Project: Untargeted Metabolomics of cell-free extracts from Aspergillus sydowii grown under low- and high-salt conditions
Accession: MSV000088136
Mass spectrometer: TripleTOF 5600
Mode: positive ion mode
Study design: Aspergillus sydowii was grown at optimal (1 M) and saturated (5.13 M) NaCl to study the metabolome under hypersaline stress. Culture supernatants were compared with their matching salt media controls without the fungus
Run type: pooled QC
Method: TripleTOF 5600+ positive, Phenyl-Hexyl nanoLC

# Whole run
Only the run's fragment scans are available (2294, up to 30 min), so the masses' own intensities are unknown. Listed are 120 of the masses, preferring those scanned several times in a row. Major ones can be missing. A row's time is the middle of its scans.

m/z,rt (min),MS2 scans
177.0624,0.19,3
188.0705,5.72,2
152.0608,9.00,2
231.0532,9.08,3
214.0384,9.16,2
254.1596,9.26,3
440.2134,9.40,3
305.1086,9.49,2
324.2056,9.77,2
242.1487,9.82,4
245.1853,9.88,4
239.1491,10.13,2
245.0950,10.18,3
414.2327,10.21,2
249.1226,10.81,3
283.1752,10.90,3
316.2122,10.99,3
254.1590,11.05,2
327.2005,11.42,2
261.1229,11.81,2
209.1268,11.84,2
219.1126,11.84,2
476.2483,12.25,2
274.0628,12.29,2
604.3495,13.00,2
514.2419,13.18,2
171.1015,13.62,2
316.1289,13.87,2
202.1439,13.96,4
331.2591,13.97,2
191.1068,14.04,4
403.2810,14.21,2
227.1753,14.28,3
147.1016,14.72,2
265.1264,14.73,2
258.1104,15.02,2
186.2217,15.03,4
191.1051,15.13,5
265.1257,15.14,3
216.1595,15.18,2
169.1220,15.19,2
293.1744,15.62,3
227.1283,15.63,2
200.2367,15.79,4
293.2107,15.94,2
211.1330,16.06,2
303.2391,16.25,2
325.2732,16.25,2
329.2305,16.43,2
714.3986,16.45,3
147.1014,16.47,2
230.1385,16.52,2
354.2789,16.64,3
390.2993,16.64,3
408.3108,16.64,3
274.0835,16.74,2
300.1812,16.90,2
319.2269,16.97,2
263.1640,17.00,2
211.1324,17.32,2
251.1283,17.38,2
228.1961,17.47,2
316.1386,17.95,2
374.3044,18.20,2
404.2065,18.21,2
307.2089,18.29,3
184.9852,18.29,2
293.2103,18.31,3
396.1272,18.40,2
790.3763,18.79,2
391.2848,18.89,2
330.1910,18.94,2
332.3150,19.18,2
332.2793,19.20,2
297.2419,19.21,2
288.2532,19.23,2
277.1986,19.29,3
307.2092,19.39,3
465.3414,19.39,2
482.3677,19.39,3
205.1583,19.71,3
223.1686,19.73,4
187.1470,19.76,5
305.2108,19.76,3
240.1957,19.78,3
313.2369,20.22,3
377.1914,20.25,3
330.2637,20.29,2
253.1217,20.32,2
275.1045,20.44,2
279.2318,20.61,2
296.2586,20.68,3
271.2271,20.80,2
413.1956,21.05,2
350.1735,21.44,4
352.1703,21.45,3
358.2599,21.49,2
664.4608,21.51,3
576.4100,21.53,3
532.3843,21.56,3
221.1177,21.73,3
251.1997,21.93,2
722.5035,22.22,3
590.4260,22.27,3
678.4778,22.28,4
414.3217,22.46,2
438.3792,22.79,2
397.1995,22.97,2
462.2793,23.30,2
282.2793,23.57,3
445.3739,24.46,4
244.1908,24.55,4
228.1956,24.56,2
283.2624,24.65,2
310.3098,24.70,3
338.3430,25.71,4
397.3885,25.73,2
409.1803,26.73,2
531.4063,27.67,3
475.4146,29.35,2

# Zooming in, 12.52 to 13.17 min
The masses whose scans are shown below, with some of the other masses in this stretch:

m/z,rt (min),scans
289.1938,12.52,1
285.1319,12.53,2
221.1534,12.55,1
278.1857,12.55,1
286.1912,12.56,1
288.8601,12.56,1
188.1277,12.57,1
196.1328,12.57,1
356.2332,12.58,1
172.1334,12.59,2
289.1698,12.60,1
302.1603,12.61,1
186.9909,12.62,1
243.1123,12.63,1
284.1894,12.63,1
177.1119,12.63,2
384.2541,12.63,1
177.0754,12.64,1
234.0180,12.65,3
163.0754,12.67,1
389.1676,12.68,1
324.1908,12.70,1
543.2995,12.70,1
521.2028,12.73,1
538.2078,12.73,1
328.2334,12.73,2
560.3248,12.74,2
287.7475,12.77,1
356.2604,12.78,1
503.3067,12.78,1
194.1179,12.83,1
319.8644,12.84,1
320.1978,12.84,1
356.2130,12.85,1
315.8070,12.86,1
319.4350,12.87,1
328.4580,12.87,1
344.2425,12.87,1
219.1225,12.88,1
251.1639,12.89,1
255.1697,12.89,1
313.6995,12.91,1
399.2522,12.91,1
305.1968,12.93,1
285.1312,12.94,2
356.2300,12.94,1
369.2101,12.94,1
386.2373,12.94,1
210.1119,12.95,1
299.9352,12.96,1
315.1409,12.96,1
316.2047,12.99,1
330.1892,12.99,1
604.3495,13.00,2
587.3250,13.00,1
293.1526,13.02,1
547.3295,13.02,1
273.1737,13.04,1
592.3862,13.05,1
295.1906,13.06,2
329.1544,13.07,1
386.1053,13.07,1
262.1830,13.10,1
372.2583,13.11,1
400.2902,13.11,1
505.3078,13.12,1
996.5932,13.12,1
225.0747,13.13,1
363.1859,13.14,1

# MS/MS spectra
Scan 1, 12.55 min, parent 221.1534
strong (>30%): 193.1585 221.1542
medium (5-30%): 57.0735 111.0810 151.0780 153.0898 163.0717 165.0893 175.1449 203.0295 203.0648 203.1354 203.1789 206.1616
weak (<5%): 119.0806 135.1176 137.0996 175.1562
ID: Ion formula C14H21O2+; adduct and structure open. A better scan would help confirm this.

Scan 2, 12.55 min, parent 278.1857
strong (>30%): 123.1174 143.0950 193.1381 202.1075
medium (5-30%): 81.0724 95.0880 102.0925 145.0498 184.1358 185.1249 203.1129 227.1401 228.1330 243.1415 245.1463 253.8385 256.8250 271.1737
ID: Small ions: 123.1174 C9H15+, 102.0925 C5H12NO+.

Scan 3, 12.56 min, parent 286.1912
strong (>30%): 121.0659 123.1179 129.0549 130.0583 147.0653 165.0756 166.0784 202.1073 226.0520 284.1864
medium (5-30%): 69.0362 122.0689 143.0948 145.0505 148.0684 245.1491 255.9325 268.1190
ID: Small ions: 123.1179 C9H15+, 121.0659 C8H9O+.

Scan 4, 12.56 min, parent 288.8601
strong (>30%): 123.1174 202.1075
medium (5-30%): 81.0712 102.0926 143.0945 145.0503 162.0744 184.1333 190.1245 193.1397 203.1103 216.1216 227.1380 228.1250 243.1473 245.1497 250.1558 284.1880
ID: Small ions: 81.0712 C6H9+.

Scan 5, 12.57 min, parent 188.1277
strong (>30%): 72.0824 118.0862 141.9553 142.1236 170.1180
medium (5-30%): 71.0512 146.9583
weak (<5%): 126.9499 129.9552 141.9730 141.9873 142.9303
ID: Precursor loses H2O to 170.1180, CH2O2 to 142.1236. Small ions: 142.1236 C8H16NO+, 118.0862 C5H12NO2+.

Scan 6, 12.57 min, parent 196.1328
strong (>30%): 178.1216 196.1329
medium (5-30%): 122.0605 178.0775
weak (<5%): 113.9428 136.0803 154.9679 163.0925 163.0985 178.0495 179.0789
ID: Ion formula C11H18NO2+; adduct and structure open. (p = 0.99).
Annotated peaks:
  122.0605 C7H8NO+ (loss of C4H10O)
  178.1216 C11H16NO+ (loss of H2O)
  196.1329 precursor

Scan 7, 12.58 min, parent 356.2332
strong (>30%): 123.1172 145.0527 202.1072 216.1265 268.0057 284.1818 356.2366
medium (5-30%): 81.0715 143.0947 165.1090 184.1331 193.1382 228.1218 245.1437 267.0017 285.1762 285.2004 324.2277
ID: Small ions: 123.1172 C9H15+.

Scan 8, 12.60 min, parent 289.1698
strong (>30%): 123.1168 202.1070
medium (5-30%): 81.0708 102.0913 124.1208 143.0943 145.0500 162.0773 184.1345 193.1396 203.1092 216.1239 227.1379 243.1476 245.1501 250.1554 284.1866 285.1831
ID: Small ions: 123.1168 C9H15+, 81.0708 C6H9+.

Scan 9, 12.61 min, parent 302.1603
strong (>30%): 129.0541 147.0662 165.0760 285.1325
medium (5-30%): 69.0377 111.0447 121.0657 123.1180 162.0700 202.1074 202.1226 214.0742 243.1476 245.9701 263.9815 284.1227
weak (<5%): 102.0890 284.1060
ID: Ion formula C14H24NO6+; adduct and structure open. (p = 0.98).
Annotated peaks:
  111.0447 C6H7O2+ (loss of C8H17NO4)
  121.0657 C8H9O+ (loss of C6H15NO5)
  123.1180 C9H15+ (loss of C5H9NO6)
  129.0541 C6H9O3+ (loss of C8H15NO3)
  147.0662 C6H11O4+ (loss of C8H13NO2)
  165.0760 C6H13O5+ (loss of C8H11NO)
  202.1074 C9H16NO4+ (loss of C5H8O2)
  202.1226 C13H16NO+
  285.1325 C14H21O6+ (loss of NH3)

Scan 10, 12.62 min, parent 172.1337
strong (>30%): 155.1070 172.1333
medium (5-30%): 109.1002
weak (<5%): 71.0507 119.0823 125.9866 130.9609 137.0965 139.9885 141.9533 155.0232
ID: Likely formula C9H14O2 ([M+NH4]+, ion C9H18NO2+). A better scan would help confirm this. (p = 0.84).
Annotated peaks:
  109.1002 C8H13+ (loss of CH5NO2)
  137.0965 C9H13O+ (loss of H2O + NH3)
  155.1070 C9H15O2+ (loss of NH3)
  172.1333 precursor

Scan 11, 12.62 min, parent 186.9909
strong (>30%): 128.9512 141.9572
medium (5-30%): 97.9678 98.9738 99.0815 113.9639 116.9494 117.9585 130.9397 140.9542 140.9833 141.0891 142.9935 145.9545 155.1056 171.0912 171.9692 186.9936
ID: Reads as inorganic or metal-containing ion. (p = 0.80)

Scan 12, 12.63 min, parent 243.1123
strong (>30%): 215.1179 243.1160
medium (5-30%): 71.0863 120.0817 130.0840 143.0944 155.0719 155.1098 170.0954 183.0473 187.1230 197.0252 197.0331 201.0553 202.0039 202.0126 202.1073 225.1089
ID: Precursor loses CO to 215.1179. Candidate ion formulas, none certain: C14H15N2O2+ 0.83. Under C14H15N2O2+: fragment formulas: 215.1179 C13H15N2O+, 187.1230 C12H15N2+, 170.0954 C12H12N+, 120.0817 C8H10N+.

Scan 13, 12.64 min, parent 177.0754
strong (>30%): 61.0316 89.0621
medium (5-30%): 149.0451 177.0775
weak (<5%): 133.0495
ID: Tentative composition C7H13O5+. This spectrum alone may not be enough to confirm it. Some main peaks are unassigned, so the spectrum may be mixed.

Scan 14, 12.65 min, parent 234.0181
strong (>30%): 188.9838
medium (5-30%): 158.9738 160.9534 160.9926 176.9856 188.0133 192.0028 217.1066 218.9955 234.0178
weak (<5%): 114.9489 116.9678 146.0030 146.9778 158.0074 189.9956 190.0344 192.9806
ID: Reads as inorganic or metal-containing ion. (p = 0.80)

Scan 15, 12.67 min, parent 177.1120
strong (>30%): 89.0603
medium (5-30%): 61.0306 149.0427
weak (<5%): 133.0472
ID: Ion formula C8H17O4+; adduct and structure open. (p = 1.00).
Annotated peaks:
  89.0603 C4H9O2+ (loss of C4H8O2)

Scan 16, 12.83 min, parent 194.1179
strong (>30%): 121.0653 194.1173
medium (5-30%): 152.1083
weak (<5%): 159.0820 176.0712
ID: Likely formula C11H15NO2 ([M+H]+, ion C11H16NO2+). (p = 0.92).
Ranked candidates for C11H15NO2 [M+H]+:
  N-[2-(4-hydroxyphenyl)ethyl]-N-methylacetamide, CC(=O)N(C)CCc1ccc(O)cc1, p=0.36
  none of these, p=0.64
Annotated peaks:
  121.0653 C8H9O+ (loss of C3H7NO)
  152.1083 C9H14NO+ (loss of C2H2O)
  194.1173 precursor

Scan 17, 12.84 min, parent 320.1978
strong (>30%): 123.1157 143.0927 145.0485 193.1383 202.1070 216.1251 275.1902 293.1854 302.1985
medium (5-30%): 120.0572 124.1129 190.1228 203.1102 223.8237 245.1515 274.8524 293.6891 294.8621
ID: Small ions: 124.1129 C8H14N+.

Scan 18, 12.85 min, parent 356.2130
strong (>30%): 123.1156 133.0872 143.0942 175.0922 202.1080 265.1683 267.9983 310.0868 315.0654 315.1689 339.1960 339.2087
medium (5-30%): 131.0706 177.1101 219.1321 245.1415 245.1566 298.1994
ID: No confident match or formula.

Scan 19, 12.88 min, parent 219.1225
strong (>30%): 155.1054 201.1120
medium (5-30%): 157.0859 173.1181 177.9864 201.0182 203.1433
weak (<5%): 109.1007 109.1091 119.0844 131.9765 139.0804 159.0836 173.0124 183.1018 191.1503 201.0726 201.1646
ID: Tentative composition C10H19O5+. This spectrum alone may not be enough to confirm it. (p = 0.64).
Ranked candidates for C10H18O5 [M+H]+:
  2-Hydroxydecanedioic acid, O=C(O)CCCCCCCC(O)C(=O)O, p=0.15
  none of these, p=0.85
Annotated peaks:
  157.0859 C8H13O3+ (loss of C2H6O2)
  173.1181 C9H17O3+ (loss of CH2O2)
  201.1120 C10H17O4+ (loss of H2O)

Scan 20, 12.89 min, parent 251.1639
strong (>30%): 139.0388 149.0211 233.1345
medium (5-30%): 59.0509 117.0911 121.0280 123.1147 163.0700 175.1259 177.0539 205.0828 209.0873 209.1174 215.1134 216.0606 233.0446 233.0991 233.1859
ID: Likely formula C15H22O3 ([M+H]+, ion C15H23O3+).

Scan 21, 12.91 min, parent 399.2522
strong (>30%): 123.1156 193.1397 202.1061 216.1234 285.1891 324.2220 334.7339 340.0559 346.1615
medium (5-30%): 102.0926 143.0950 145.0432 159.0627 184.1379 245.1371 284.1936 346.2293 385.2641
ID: Precursor loses C2H5NO2 to 324.2220. Small ions: 102.0926 C5H12NO+.

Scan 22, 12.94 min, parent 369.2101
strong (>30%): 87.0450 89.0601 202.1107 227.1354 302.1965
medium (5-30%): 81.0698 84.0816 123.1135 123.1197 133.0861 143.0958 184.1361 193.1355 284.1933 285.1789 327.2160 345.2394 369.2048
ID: Small ions: 89.0601 C4H9O2+, 87.0450 C4H7O2+, 84.0816 C5H10N+, 81.0698 C6H9+. Often a marker: 89.0601 (polyethylene glycol unit); isomers are possible.

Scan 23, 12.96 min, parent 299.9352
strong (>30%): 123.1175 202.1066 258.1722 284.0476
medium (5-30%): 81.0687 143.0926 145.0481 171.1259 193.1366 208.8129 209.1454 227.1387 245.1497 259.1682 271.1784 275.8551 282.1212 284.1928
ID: Unknown.

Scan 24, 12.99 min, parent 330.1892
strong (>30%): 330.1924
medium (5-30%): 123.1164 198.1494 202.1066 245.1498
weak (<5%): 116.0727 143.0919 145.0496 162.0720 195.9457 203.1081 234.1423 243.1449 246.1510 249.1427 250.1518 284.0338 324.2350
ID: Small ions: 143.0919 C5H11N4O+, 123.1164 C9H15+. Candidate ion formulas, none certain: C16H28NO6+ 0.13.

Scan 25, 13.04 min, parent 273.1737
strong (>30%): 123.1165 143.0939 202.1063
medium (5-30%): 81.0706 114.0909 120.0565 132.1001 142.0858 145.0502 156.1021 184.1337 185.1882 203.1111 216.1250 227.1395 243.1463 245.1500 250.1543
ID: Small ions: 123.1165 C9H15+, 81.0706 C6H9+.

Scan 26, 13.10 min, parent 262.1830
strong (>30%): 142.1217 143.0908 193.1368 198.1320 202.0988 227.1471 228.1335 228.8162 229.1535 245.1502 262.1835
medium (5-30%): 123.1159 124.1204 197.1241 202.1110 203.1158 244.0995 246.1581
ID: Precursor loses H2O + NH3 to 227.1471.

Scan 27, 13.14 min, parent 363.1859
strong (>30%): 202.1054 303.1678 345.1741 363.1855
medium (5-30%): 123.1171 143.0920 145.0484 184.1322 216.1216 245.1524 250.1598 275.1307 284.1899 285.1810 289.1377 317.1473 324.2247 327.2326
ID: Small ions: 143.0920 C5H11N4O+, 123.1171 C9H15+.

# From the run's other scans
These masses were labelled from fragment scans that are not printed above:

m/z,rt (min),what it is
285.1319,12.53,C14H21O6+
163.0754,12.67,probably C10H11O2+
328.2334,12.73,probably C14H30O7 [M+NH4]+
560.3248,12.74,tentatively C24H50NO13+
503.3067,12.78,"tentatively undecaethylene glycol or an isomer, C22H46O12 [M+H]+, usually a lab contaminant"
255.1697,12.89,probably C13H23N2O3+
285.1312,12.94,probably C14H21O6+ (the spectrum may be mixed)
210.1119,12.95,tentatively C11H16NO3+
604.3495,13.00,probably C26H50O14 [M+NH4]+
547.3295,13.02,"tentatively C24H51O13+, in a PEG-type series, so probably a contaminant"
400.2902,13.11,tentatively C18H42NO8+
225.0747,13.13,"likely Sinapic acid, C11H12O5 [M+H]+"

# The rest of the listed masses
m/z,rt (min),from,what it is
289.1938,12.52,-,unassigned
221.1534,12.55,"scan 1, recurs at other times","probably C14H21O2+ (perhaps background, or a peak's tail)"
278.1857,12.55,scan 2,unassigned
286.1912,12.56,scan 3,unassigned
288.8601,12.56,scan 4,unassigned
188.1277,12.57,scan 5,unassigned
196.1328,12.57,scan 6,C11H18NO2+
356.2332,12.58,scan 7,unassigned
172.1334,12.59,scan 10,probably C9H14O2 [M+NH4]+
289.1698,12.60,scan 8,unassigned
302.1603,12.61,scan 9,C14H24NO6+
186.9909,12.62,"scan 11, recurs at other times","probably an inorganic or metal-containing ion (perhaps background, or a peak's tail)"
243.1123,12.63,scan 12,unassigned
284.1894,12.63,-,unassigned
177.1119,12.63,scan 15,C8H17O4+
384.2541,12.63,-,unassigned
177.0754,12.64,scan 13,tentatively C7H13O5+ (the spectrum may be mixed)
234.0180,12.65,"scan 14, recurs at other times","probably an inorganic or metal-containing ion (perhaps background, or a peak's tail)"
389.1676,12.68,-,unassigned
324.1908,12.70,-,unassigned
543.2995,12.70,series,"probably a PEG-type polymer or detergent, one of a series with steps of C2H4O"
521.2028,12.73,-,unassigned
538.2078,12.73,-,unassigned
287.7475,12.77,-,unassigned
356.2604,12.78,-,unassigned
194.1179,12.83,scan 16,probably C11H15NO2 [M+H]+
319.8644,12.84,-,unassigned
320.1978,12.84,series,"probably a PEG-type polymer or detergent, one of a series with steps of C2H4O"
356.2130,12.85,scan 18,unassigned
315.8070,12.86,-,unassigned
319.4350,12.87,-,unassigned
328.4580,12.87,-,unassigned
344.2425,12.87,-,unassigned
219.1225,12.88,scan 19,tentatively C10H19O5+
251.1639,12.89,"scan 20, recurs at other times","probably C15H22O3 [M+H]+ (perhaps background, or a peak's tail)"
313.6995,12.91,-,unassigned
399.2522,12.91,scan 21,unassigned
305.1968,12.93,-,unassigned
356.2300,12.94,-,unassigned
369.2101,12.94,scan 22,unassigned
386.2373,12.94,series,"probably a PEG-type polymer or detergent, one of a series with steps of C2H4O"
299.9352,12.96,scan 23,unassigned
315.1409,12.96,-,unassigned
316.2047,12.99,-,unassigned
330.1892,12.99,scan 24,unassigned
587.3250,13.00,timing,probably [M+H]+ of the molecule that gives 604.3495 (C26H50O14)
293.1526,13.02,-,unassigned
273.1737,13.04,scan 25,unassigned
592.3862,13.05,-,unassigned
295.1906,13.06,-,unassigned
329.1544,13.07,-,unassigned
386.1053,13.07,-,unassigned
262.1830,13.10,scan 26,unassigned
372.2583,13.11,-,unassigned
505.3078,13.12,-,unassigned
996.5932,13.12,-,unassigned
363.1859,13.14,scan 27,unassigned

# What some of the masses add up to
- At 13.00 min, 2 masses probably come from one molecule, C26H50O14: 604.3495 [M+NH4]+ and 587.3250 [M+H]+.